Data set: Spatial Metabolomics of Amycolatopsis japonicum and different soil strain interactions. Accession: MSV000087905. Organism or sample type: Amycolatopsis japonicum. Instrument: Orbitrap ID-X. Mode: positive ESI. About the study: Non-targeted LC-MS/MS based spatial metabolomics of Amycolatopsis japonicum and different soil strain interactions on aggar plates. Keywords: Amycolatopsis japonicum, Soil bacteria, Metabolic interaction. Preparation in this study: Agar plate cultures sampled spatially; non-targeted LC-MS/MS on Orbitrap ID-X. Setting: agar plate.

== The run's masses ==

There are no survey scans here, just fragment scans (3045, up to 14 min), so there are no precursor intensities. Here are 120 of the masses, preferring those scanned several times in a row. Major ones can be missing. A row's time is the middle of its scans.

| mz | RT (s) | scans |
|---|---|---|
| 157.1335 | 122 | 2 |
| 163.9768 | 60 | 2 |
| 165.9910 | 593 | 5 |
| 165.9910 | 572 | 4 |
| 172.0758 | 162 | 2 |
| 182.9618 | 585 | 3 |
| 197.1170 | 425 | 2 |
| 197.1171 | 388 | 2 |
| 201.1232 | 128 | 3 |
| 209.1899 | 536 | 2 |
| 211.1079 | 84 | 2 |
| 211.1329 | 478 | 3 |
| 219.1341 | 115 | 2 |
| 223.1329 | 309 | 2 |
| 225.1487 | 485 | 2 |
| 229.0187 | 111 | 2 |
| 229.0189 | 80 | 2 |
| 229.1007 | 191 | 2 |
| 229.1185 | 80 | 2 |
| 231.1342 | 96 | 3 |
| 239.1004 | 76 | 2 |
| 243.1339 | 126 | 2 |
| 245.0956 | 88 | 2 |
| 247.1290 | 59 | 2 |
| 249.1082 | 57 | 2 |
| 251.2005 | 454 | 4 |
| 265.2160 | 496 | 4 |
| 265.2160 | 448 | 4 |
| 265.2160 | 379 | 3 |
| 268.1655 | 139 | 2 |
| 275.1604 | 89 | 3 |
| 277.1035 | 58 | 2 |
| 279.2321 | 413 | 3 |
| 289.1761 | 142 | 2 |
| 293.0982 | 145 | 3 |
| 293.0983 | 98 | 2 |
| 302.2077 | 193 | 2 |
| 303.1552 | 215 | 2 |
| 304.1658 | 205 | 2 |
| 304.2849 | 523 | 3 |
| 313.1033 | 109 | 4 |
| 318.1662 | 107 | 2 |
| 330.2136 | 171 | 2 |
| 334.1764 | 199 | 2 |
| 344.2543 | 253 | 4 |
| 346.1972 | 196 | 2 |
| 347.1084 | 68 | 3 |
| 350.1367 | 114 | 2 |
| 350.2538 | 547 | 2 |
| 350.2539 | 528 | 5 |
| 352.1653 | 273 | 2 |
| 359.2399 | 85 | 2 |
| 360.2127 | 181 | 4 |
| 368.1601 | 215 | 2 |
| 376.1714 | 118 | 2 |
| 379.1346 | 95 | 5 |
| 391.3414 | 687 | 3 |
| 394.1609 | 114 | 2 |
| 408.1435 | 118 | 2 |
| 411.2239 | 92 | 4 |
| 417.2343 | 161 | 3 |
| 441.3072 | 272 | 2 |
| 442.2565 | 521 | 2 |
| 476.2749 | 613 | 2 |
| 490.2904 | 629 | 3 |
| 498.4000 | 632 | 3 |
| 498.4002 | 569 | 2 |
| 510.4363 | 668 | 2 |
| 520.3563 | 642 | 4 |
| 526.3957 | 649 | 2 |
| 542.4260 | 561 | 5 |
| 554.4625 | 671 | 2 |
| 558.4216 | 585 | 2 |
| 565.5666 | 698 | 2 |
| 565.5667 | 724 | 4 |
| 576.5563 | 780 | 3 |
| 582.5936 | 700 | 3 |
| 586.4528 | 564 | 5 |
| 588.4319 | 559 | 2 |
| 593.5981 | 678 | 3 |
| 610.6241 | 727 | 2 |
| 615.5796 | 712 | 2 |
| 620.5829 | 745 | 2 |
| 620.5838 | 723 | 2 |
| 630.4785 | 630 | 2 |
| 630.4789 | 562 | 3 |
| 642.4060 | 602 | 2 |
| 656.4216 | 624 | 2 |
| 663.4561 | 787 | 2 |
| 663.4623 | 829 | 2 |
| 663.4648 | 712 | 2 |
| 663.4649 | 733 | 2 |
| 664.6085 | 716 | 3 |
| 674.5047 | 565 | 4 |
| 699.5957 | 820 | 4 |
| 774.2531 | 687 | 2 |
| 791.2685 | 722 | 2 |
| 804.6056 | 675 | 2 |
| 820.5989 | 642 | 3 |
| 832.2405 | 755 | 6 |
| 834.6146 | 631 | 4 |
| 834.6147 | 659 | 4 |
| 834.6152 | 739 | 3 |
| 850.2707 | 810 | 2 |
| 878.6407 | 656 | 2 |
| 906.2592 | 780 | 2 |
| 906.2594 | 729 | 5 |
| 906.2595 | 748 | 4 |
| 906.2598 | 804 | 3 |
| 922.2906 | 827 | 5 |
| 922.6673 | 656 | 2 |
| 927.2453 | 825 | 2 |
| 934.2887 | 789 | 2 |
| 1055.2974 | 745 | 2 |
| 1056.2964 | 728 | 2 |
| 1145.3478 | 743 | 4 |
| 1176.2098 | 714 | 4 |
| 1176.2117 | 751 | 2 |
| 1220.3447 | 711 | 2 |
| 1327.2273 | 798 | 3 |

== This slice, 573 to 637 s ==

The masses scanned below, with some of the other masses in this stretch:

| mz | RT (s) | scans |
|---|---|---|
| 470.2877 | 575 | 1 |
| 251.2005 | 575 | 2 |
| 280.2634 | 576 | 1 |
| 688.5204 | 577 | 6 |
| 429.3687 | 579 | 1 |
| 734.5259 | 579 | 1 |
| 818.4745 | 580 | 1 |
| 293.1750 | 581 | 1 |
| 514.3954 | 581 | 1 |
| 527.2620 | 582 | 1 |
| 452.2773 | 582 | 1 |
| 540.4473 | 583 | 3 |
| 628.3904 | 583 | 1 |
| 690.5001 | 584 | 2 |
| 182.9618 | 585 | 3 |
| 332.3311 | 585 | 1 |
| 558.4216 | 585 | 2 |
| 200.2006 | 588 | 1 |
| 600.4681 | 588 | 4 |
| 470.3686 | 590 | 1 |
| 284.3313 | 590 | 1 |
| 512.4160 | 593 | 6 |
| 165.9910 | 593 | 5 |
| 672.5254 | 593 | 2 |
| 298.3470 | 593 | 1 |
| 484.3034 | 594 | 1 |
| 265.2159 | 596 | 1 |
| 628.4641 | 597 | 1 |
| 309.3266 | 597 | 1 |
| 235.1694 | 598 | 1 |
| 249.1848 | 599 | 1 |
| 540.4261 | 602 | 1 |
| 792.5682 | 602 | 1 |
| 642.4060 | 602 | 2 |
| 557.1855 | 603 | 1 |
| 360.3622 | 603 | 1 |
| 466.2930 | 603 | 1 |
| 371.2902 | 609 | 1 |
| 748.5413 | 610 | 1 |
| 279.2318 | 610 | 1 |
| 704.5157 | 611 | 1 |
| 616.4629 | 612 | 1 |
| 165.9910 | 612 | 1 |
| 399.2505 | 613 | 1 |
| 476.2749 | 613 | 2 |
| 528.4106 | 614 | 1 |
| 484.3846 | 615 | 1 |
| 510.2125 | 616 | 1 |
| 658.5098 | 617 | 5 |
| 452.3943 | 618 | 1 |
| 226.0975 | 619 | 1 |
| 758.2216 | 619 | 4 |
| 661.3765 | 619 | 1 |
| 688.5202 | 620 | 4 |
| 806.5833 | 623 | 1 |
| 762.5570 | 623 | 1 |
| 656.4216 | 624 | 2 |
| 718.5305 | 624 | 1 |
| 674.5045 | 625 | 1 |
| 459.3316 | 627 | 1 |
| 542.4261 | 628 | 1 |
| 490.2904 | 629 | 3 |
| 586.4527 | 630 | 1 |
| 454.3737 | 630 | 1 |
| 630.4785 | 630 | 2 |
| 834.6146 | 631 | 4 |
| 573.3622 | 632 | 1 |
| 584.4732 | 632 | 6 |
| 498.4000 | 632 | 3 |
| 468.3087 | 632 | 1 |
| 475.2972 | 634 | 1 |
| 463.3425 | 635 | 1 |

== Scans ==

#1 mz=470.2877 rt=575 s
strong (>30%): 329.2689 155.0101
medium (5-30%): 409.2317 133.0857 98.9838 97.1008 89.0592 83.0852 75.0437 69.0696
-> Composition C21H45NO8P+; not identified further. Class: Glycerophospholipids.
Peak assignments:
69.0696: C5H9+
75.0437: C3H7O2+
83.0852: C6H11+
89.0592: C4H9O2+
97.1008: C7H13+
98.9838: H4O4P+
133.0857: C6H13O3+
155.0101: C3H8O5P+
329.2689: C19H37O4+

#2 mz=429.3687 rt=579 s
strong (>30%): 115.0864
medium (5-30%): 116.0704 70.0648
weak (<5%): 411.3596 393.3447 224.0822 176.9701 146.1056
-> Ion C24H49N2O4+, likely [M+H]+ of C24H48N2O4; structure open.
Chance of each structure for C24H48N2O4 [M+H]+:
CCCCCCCCCCCCCCCCC(O)CC(=O)NC(CCCN)C(=O)O (in silico) 0.21
other 0.79
Peak assignments:
70.0648: C4H8N+
115.0864: C5H11N2O+
116.0704: C5H10NO2+

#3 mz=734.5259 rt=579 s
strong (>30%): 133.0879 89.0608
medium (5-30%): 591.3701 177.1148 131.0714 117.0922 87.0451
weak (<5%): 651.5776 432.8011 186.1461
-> Ion formula probably C35H76NO14+. This scan alone may not settle the call.

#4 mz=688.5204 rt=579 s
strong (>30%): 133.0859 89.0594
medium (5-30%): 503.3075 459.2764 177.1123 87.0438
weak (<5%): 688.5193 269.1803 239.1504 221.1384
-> Ion C34H74NO12+, likely [M+NH4]+ of C34H70O12; structure open. Class: Organooxygen compounds.
Chance of each structure for C34H70O12 [M+NH4]+:
CCCCCCCCCCCCOCCOCCOCCOCCOCCOCCOCCOCCOCCOCCOCCO 0.36
CCCCCCCCCCC(C)OCCOCCOCCOCCOCCOCCOCCOCCOCCOCCOCCO (in silico) 0.04
other 0.60
Peak assignments:
87.0438: C4H7O2+
89.0594: C4H9O2+
133.0859: C6H13O3+
177.1123: C8H17O4+
221.1384: C10H21O5+
688.5193: precursor

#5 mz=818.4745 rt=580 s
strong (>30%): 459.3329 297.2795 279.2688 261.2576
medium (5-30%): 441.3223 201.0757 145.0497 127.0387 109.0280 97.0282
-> Fragments with one fitting formula: 145.0497 C6H9O4+, 127.0387 C6H7O3+, 109.0280 C6H5O2+, 97.0282 C5H5O2+. Formula: undetermined. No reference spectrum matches.

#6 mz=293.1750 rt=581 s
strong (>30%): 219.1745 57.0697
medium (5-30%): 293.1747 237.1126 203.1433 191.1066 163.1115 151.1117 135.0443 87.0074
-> Ion C17H25O4+, likely [M+H]+ of C17H24O4; structure open.
Chance of each structure for C17H24O4 [M+H]+:
3-(3,5-ditert-butyl-4-hydroxyphenyl)-2-oxopropanoic acid, CC(C)(C)c1cc(CC(=O)C(=O)O)cc(C(C)(C)C)c1O 0.48
other 0.52
Peak assignments:
57.0697: C4H9+
87.0074: C3H3O3+
135.0443: C8H7O2+
151.1117: C10H15O+
163.1115: C11H15O+
191.1066: C12H15O2+
203.1433: C14H19O+ (C3H6O3 lost)
219.1745: C15H23O+ (C2H2O3 lost)
237.1126: C13H17O4+ (C4H8 lost)
293.1747: precursor

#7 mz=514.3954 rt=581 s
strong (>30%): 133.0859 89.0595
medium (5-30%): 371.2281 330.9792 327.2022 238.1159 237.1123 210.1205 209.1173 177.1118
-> Ion C25H56NO9+, likely [M+NH4]+ of C25H52O9; structure open. Class: Organooxygen compounds.
Chance of each structure for C25H52O9 [M+NH4]+:
CCCCCCCCCOCCOCCOCCOCCOCCOCCOCCOCCO 0.10
CCCCCCCC(C)OCCOCCOCCOCCOCCOCCOCCOCCO (in silico) 0.07
other 0.83
Peak assignments:
89.0595: C4H9O2+
133.0859: C6H13O3+
177.1118: C8H17O4+
209.1173: C12H17O3+
237.1123: C13H17O4+
371.2281: C16H35O9+

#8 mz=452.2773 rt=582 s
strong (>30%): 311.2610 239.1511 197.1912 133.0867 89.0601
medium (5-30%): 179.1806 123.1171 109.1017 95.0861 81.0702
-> Composition C21H43NO7P+; not identified further.

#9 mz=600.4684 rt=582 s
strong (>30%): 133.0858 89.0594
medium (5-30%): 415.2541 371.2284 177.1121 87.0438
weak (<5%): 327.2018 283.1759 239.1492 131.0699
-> Likely Polidocanol, CCCCCCCCCCCCOCCOCCOCCOCCOCCOCCOCCOCCOCCO or a close isomer (C30H62O10, [M+NH4]+).
Peak assignments:
87.0438: C4H7O2+
89.0594: C4H9O2+
133.0858: C6H13O3+
177.1121: C8H17O4+
327.2018: C14H31O8+
415.2541: C18H39O10+

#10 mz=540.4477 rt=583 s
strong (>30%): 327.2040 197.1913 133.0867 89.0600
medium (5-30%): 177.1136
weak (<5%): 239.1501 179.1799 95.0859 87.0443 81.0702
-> [M+NH4]+ of C28H58O8; a weak lead is CCCCCCCCCCCCCCOCCOCCOCCOCCOCCOCCOCCO or something close to it. Class: Organooxygen compounds.
Peak assignments:
87.0443: C4H7O2+
95.0859: C7H11+
179.1799: C13H23+

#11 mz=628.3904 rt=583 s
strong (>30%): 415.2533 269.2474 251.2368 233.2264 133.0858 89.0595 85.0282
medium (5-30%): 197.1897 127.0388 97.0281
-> Ion C29H58NO13+, likely [M+NH4]+ of C29H54O13; structure open.
Peak assignments:
85.0282: C4H5O2+
89.0595: C4H9O2+
97.0281: C5H5O2+
127.0388: C6H7O3+
133.0858: C6H13O3+
197.1897: C13H25O+
233.2264: C17H29+
251.2368: C17H31O+
269.2474: C17H33O2+
415.2533: C18H39O10+

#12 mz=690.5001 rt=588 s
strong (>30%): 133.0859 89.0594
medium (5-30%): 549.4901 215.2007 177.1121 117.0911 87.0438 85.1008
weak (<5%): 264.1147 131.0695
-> [M+NH4]+ of C33H68O13; best candidate, uncertain: CCCCCCCCCOCCOCCOCCOCCOCCOCCOCCOCCOCCOCCOCCOCCO.
Chance of each structure for C33H68O13 [M+NH4]+:
CCCCCCCCCOCCOCCOCCOCCOCCOCCOCCOCCOCCOCCOCCOCCO 0.50
other 0.50
Peak assignments:
85.1008: C6H13+
87.0438: C4H7O2+
89.0594: C4H9O2+
117.0911: C6H13O2+
131.0695: C6H11O3+
133.0859: C6H13O3+
177.1121: C8H17O4+
215.2007: C13H27O2+

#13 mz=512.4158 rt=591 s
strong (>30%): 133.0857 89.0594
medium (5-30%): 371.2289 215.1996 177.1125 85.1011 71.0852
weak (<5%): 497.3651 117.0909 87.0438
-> [M+NH4]+ of C26H54O8; a weak lead is Dodecylheptaglycol, CCCCCCCCCCCCOCCOCCOCCOCCOCCOCCOCCO or something close to it.
Peak assignments:
71.0852: C5H11+
85.1011: C6H13+
87.0438: C4H7O2+
89.0594: C4H9O2+
117.0909: C6H13O2+
133.0857: C6H13O3+
177.1125: C8H17O4+
215.1996: C13H27O2+

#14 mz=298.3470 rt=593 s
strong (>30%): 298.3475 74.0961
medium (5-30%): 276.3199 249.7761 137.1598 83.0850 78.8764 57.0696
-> Composition C20H44N+; not identified further. Class: Organonitrogen compounds.
Peak assignments:
57.0696: C4H9+
74.0961: C4H12N+
83.0850: C6H11+
298.3475: precursor

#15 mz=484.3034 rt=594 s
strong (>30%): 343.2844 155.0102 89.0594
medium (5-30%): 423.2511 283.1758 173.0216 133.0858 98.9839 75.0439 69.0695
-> Composition C22H47NO8P+; not identified further.
Peak assignments:
69.0695: C5H9+
75.0439: C3H7O2+
89.0594: C4H9O2+
98.9839: H4O4P+
133.0858: C6H13O3+
155.0102: C3H8O5P+
173.0216: C3H10O6P+
343.2844: C20H39O4+
423.2511: C20H40O7P+ (C2H7NO lost)

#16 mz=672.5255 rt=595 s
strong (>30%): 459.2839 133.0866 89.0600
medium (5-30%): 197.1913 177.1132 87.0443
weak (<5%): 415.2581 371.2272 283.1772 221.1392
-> Fragments with one fitting formula: 89.0600 C4H9O2+, 87.0443 C4H7O2+. Often a marker: 89.0600 (polyethylene glycol unit); isomers are possible. Formula: undetermined. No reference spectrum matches.

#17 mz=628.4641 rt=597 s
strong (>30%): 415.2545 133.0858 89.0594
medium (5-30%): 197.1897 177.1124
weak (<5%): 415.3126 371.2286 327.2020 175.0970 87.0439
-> Ion C31H66NO11+, likely [M+NH4]+ of C31H62O11; structure open.
Peak assignments:
87.0439: C4H7O2+
89.0594: C4H9O2+
133.0858: C6H13O3+
177.1124: C8H17O4+
197.1897: C13H25O+
415.2545: C18H39O10+

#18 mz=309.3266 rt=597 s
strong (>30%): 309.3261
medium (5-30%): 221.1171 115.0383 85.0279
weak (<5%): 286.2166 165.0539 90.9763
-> Fragments with one fitting formula: 85.0279 C4H5O2+. Formula: undetermined. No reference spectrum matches.

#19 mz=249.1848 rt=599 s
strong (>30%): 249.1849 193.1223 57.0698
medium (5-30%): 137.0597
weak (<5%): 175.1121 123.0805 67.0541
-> Composition C16H25O2+; not identified further.
Peak assignments:
57.0698: C4H9+
137.0597: C8H9O2+
193.1223: C12H17O2+ (C4H8 lost)
249.1849: precursor

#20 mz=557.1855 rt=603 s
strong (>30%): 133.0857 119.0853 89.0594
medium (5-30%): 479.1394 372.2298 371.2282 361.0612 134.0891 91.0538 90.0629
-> Fragments with one fitting formula: 133.0857 C6H13O3+, 119.0853 C9H11+, 91.0538 C7H7+, 89.0594 C4H9O2+. Often a marker: 133.0857 (polyethylene glycol unit), 91.0538 (benzyl or tropylium), 89.0594 (polyethylene glycol unit); isomers are possible. Formula: undetermined. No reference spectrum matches.

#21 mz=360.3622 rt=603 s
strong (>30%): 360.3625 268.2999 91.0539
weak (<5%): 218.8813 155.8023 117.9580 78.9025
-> [M]+ of C25H46N; a weak lead is Cetalkonium, CCCCCCCCCCCCCCCC[N+](C)(C)Cc1ccccc1 or something close to it.
Peak assignments:
91.0539: C7H7+
268.2999: C18H38N+ (C7H8 lost)
360.3625: precursor

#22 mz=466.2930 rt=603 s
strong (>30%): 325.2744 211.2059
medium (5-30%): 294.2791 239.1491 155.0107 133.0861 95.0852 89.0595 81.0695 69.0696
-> Fragments are those of a lysophosphatidylethanolamine. Mass fits LPE 17:1, C22H44NO7P, as [M+H]+.
Peak assignments:
69.0696: C5H9+
81.0695: C6H9+
89.0595: C4H9O2+
95.0852: C7H11+
133.0861: C6H13O3+
155.0107: C3H8O5P+
211.2059: C14H27O+
294.2791: C19H36NO+

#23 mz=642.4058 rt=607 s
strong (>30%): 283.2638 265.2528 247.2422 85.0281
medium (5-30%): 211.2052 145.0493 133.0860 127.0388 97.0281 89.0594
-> Ion C30H60NO13+, likely [M+NH4]+ of C30H56O13; structure open.
Peak assignments:
85.0281: C4H5O2+
89.0594: C4H9O2+
97.0281: C5H5O2+
127.0388: C6H7O3+
133.0860: C6H13O3+
145.0493: C6H9O4+
211.2052: C14H27O+
247.2422: C18H31+
265.2528: C18H33O+

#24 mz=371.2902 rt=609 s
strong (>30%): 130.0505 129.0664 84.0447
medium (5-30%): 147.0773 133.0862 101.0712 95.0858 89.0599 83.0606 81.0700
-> Ion C20H39N2O4+, likely [M+H]+ of C20H38N2O4; structure open.
Chance of each structure for C20H38N2O4 [M+H]+:
5-amino-5-oxo-2-(pentadecanoylamino)pentanoic acid, CCCCCCCCCCCCCCC(=O)NC(CCC(N)=O)C(=O)O (in silico) 0.09
other 0.91
Peak assignments:
81.0700: C6H9+
83.0606: C4H7N2+
84.0447: C4H6NO+
95.0858: C7H11+
101.0712: C4H9N2O+
129.0664: C5H9N2O2+
130.0505: C5H8NO3+

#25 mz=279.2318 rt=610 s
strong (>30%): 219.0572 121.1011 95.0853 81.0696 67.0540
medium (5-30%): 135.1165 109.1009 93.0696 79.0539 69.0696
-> Composition C18H31O2+; not identified further.
Peak assignments:
67.0540: C5H7+
69.0696: C5H9+
79.0539: C6H7+
81.0696: C6H9+
93.0696: C7H9+
95.0853: C7H11+
109.1009: C8H13+
121.1011: C9H13+
135.1165: C10H15+

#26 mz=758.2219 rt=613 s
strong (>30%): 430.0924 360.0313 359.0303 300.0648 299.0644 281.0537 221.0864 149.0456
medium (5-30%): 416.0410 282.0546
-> Fragments with one fitting formula: 149.0456 C6H5N4O+. Formula: undetermined. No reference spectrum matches.

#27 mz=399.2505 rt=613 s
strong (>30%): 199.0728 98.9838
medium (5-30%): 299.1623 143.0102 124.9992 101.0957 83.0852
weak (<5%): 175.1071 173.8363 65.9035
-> [M+H]+ of C18H39O7P. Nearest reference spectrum Tri(butoxyethyl)phosphate, O(CCCC)CCOP(=O)(OCCOCCCC)OCCOCCCC; the fit is partial, so an isomer is as likely.
Peak assignments:
83.0852: C6H11+
98.9838: H4O4P+
101.0957: C6H13O+
124.9992: C2H6O4P+
143.0102: C2H8O5P+
199.0728: C6H16O5P+
299.1623: C12H28O6P+

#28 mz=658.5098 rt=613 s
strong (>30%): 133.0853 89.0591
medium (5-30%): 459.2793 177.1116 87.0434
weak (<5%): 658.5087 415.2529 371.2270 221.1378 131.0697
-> Ion C33H72NO11+, likely [M+NH4]+ of C33H68O11; structure open.
Chance of each structure for C33H68O11 [M+NH4]+:
C13-Alcohol-10-ethoxylate, CCCCCCCCCCCCCOCCOCCOCCOCCOCCOCCOCCOCCOCCOCCO 0.23
CCCCCCCCCCCC(C)OCCOCCOCCOCCOCCOCCOCCOCCOCCOCCO 0.20
CC(C)CCCCCCCCCCOCCOCCOCCOCCOCCOCCOCCOCCOCCOCCO 0.05
other 0.52
Peak assignments:
87.0434: C4H7O2+
89.0591: C4H9O2+
133.0853: C6H13O3+
177.1116: C8H17O4+
459.2793: C20H43O11+
658.5087: precursor

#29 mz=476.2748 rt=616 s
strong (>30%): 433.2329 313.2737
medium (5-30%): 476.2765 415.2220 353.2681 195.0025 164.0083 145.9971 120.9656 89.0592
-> LPE 16:0, C21H44NO7P, [M+Na]+ (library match). Branching and the place of the chain on the backbone are not determined.
Peak assignments:
145.9971: C2H6NNaO3P+
164.0083: C2H8NNaO4P+
195.0025: C3H9NaO6P+
313.2737: C19H37O3+
415.2220: C19H37NaO6P+ (C2H7NO lost)
433.2329: C19H39NaO7P+ (C2H5N lost)
476.2765: precursor

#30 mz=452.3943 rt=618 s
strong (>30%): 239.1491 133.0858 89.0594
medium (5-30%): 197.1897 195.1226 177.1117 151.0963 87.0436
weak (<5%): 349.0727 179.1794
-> Likely CCCCCCCCCCCCCCOCCOCCOCCOCCOCCO or a close isomer (C24H50O6, [M+NH4]+).
Peak assignments:
87.0436: C4H7O2+
151.0963: C6H15O4+
179.1794: C13H23+
195.1226: C8H19O5+
197.1897: C13H25O+
239.1491: C10H23O6+

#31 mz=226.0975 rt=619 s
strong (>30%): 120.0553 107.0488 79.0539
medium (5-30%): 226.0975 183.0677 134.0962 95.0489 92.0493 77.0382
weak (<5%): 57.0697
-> [M+H]+ of Drometrizole (C13H11N3O); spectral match. Cc1ccc(O)c(-n2nc3ccccc3n2)c1.
Peak assignments:
77.0382: C6H5+ phenyl
79.0539: C6H7+
92.0493: C6H6N+
95.0489: C6H7O+
107.0488: C7H7O+ (piece *c1cc(C)ccc1O)
120.0553: C6H6N3+ (piece *n1nc2ccccc2n1)
226.0975: precursor

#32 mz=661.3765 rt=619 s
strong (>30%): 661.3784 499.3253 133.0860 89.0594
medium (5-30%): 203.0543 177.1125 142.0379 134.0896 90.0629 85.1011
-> Ion formula probably C31H58NaO13+.
Chance of each structure for C31H58O13 [M+Na]+:
CCCCCCC(CCCCCCCCCCC(=O)OC)OC1OC(CO)C(O)C(O)C1OC1OC(CO)C(O)C(O)C1O 0.12
other 0.88
Peak assignments:
85.1011: C6H13+
89.0594: C4H9O2+
133.0860: C6H13O3+
177.1125: C8H17O4+
203.0543: C8H11O6+
499.3253: C27H47O8+
661.3784: precursor

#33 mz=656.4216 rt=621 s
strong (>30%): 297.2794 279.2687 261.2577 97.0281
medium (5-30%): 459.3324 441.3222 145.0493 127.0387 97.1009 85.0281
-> Ion C31H62NO13+, likely [M+NH4]+ of C31H58O13; structure open.
Peak assignments:
85.0281: C4H5O2+
97.0281: C5H5O2+
97.1009: C7H13+
127.0387: C6H7O3+
145.0493: C6H9O4+
261.2577: C19H33+
279.2687: C19H35O+
459.3324: C25H47O7+

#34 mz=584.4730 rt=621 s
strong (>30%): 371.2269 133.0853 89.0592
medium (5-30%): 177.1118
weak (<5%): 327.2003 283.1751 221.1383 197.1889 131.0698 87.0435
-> [M+NH4]+ of C30H62O9; a weak lead is CCCCCCCCCCCCCCOCCOCCOCCOCCOCCOCCOCCOCCO or something close to it. Class: Organooxygen compounds.
Peak assignments:
87.0435: C4H7O2+
89.0592: C4H9O2+
133.0853: C6H13O3+
177.1118: C8H17O4+
283.1751: C12H27O7+
371.2269: C16H35O9+

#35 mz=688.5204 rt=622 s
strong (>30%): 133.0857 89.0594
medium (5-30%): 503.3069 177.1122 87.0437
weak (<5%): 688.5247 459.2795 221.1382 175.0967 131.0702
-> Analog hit: Polidocanol | CCCCCCCCCCCCOCCOCCOCCOCCOCCOCCOCCOCCOCCO | [M+NH4]+ | delta +88.0524 | +C4H8O2. Ion C34H74NO12+, neutral C34H70O12. The formula is firmer than the structure.
Peak assignments:
87.0437: C4H7O2+
89.0594: C4H9O2+
131.0702: C6H11O3+
133.0857: C6H13O3+
175.0967: C8H15O4+
177.1122: C8H17O4+
221.1382: C10H21O5+
459.2795: C20H43O11+
503.3069: C22H47O12+
688.5247: precursor

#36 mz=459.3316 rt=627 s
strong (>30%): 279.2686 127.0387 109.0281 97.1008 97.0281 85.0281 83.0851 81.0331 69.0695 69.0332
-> Ion formula probably C25H47O7+.
Peak assignments:
69.0332: C4H5O+
69.0695: C5H9+
81.0331: C5H5O+
83.0851: C6H11+
85.0281: C4H5O2+
97.0281: C5H5O2+
97.1008: C7H13+
109.0281: C6H5O2+
127.0387: C6H7O3+
279.2686: C19H35O+

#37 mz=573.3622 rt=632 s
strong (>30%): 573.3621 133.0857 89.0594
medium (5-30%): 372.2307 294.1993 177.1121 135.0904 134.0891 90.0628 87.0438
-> Fragments with one fitting formula: 133.0857 C6H13O3+, 89.0594 C4H9O2+, 87.0438 C4H7O2+. Often a marker: 133.0857 (polyethylene glycol unit), 89.0594 (polyethylene glycol unit); isomers are possible. Formula: undetermined. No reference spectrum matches.

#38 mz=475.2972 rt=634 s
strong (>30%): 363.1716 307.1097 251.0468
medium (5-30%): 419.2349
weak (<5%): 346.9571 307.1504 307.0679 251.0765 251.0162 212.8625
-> [M+H]+ of C28H43O4P; best candidate, uncertain: bis(2,4-ditert-butylphenyl) hydrogen phosphate, CC(C)(C)c1ccc(OP(=O)(O)Oc2ccc(C(C)(C)C)cc2C(C)(C)C)c(C(C)(C)C)c1.
Chance of each structure for C28H43O4P [M+H]+:
bis(2,4-ditert-butylphenyl) hydrogen phosphate, CC(C)(C)c1ccc(OP(=O)(O)Oc2ccc(C(C)(C)C)cc2C(C)(C)C)c(C(C)(C)C)c1 0.59
other 0.41
Peak assignments:
251.0468: C12H12O4P+
307.1097: C16H20O4P+
363.1716: C20H28O4P+
419.2349: C24H36O4P+ (C4H8 lost)

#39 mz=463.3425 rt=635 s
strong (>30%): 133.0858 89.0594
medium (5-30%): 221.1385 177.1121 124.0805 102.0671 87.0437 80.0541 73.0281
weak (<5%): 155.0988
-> Fragments with one fitting formula: 133.0858 C6H13O3+, 89.0594 C4H9O2+, 87.0437 C4H7O2+, 73.0281 C3H5O2+. Often a marker: 133.0858 (polyethylene glycol unit), 89.0594 (polyethylene glycol unit); isomers are possible. Formula: undetermined. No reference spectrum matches.

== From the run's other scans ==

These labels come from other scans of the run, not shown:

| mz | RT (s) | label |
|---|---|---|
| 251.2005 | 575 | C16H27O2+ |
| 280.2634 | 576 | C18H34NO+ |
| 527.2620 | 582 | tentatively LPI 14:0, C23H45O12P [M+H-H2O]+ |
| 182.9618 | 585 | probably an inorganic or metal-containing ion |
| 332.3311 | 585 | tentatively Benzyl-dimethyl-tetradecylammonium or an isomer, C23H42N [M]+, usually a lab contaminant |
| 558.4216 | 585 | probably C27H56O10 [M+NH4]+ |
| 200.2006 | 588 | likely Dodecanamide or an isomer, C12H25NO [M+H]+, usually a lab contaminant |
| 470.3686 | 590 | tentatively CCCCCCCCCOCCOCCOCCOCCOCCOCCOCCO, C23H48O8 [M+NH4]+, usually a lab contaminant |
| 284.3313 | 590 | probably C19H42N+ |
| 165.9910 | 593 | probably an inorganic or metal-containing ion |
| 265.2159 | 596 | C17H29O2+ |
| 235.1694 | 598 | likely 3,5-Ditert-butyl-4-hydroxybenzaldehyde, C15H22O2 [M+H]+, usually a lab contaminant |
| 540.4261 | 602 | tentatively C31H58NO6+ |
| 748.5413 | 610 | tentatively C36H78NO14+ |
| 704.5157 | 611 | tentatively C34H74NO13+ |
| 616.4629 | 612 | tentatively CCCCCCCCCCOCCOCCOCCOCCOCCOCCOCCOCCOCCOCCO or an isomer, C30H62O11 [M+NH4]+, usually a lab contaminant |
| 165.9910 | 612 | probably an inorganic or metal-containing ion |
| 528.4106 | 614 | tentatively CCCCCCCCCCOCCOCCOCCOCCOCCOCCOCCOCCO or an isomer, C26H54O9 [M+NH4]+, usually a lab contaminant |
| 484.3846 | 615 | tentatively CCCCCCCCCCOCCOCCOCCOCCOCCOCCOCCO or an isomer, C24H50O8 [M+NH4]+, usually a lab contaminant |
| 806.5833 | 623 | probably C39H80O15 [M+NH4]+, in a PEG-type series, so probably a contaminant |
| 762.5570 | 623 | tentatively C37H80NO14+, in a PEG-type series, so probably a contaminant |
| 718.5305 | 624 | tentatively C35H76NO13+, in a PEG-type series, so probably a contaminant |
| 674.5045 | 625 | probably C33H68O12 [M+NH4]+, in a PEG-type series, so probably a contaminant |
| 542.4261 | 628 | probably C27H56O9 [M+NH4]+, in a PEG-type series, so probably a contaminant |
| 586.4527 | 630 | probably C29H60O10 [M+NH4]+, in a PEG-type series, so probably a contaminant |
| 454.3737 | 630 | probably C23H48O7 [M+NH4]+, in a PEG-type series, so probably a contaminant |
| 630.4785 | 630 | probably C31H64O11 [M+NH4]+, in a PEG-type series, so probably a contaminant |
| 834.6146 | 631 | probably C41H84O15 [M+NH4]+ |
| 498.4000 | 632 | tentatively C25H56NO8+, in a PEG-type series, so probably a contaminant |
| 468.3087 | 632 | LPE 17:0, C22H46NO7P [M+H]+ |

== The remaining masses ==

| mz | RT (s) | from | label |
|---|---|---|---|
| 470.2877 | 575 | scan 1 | C21H45NO8P+ |
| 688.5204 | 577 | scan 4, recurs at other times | probably C34H70O12 [M+NH4]+ (perhaps background, or a peak's tail) |
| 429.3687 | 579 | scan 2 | probably C24H48N2O4 [M+H]+ |
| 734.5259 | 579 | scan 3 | tentatively C35H76NO14+ |
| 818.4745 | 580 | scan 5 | not assigned |
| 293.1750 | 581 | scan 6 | probably C17H24O4 [M+H]+ |
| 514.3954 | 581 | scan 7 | probably C25H52O9 [M+NH4]+ |
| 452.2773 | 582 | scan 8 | probably C21H43NO7P+ |
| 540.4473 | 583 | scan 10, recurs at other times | tentatively CCCCCCCCCCCCCCOCCOCCOCCOCCOCCOCCOCCO or an isomer, C28H58O8 [M+NH4]+, usually a lab contaminant (perhaps background, or a peak's tail) |
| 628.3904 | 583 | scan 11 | probably C29H54O13 [M+NH4]+ |
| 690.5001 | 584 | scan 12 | tentatively CCCCCCCCCOCCOCCOCCOCCOCCOCCOCCOCCOCCOCCOCCOCCO, C33H68O13 [M+NH4]+, usually a lab contaminant |
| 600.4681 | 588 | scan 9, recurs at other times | likely Polidocanol or an isomer, C30H62O10 [M+NH4]+, usually a lab contaminant (perhaps background, or a peak's tail) |
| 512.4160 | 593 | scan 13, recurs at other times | tentatively Dodecylheptaglycol or an isomer, C26H54O8 [M+NH4]+, usually a lab contaminant (perhaps background, or a peak's tail) |
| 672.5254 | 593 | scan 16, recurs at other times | not assigned (perhaps background, or a peak's tail) |
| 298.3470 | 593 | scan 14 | C20H44N+ |
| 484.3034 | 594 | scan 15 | C22H47NO8P+ |
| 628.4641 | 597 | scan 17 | probably C31H62O11 [M+NH4]+ |
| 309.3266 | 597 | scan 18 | not assigned |
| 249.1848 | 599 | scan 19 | C16H25O2+ |
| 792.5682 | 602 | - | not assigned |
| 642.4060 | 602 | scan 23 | probably C30H56O13 [M+NH4]+ |
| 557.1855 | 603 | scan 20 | not assigned |
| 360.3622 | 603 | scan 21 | tentatively Cetalkonium or an isomer, C25H46N [M]+, usually a lab contaminant |
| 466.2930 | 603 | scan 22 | LPE 17:1, C22H44NO7P [M+H]+ |
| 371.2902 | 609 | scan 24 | probably C20H38N2O4 [M+H]+ |
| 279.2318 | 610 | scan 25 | C18H31O2+ |
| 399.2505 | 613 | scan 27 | tentatively Tri(butoxyethyl)phosphate or an isomer, C18H39O7P [M+H]+, usually a lab contaminant |
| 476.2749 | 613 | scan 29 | putatively LPE 16:0, C21H44NO7P [M+Na]+ |
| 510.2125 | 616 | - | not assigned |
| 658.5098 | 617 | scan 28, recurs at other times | probably C33H68O11 [M+NH4]+ (perhaps background, or a peak's tail) |
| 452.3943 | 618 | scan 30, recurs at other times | likely CCCCCCCCCCCCCCOCCOCCOCCOCCOCCO or an isomer, C24H50O6 [M+NH4]+, usually a lab contaminant (perhaps background, or a peak's tail) |
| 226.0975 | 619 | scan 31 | putatively Drometrizole, C13H11N3O [M+H]+, usually a lab contaminant |
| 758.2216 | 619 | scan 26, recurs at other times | not assigned (perhaps background, or a peak's tail) |
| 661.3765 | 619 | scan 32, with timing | probably [M+Na]+ of the molecule that gives 656.4216 (C31H58O13) |
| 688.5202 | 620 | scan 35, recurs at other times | probably C34H70O12 [M+NH4]+ (perhaps background, or a peak's tail) |
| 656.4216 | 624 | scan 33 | probably C31H58O13 [M+NH4]+ |
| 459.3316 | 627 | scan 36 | tentatively C25H47O7+ |
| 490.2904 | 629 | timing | probably [M+Na]+ of the molecule that gives 468.3087 (LPE 17:0) |
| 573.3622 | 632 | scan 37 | not assigned |
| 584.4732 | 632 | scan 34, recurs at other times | tentatively CCCCCCCCCCCCCCOCCOCCOCCOCCOCCOCCOCCOCCO or an isomer, C30H62O9 [M+NH4]+, usually a lab contaminant (perhaps background, or a peak's tail) |
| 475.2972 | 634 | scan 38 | tentatively bis(2,4-ditert-butylphenyl) hydrogen phosphate, C28H43O4P [M+H]+, usually a lab contaminant |
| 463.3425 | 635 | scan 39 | not assigned |

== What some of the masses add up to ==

- At 624 s, 2 masses probably come from one molecule, C31H58O13: 656.4216 [M+NH4]+ and 661.3765 [M+Na]+.
- At 632 s, 2 masses probably come from one molecule, LPE 17:0 (C22H46NO7P): 468.3087 [M+H]+ and 490.2904 [M+Na]+.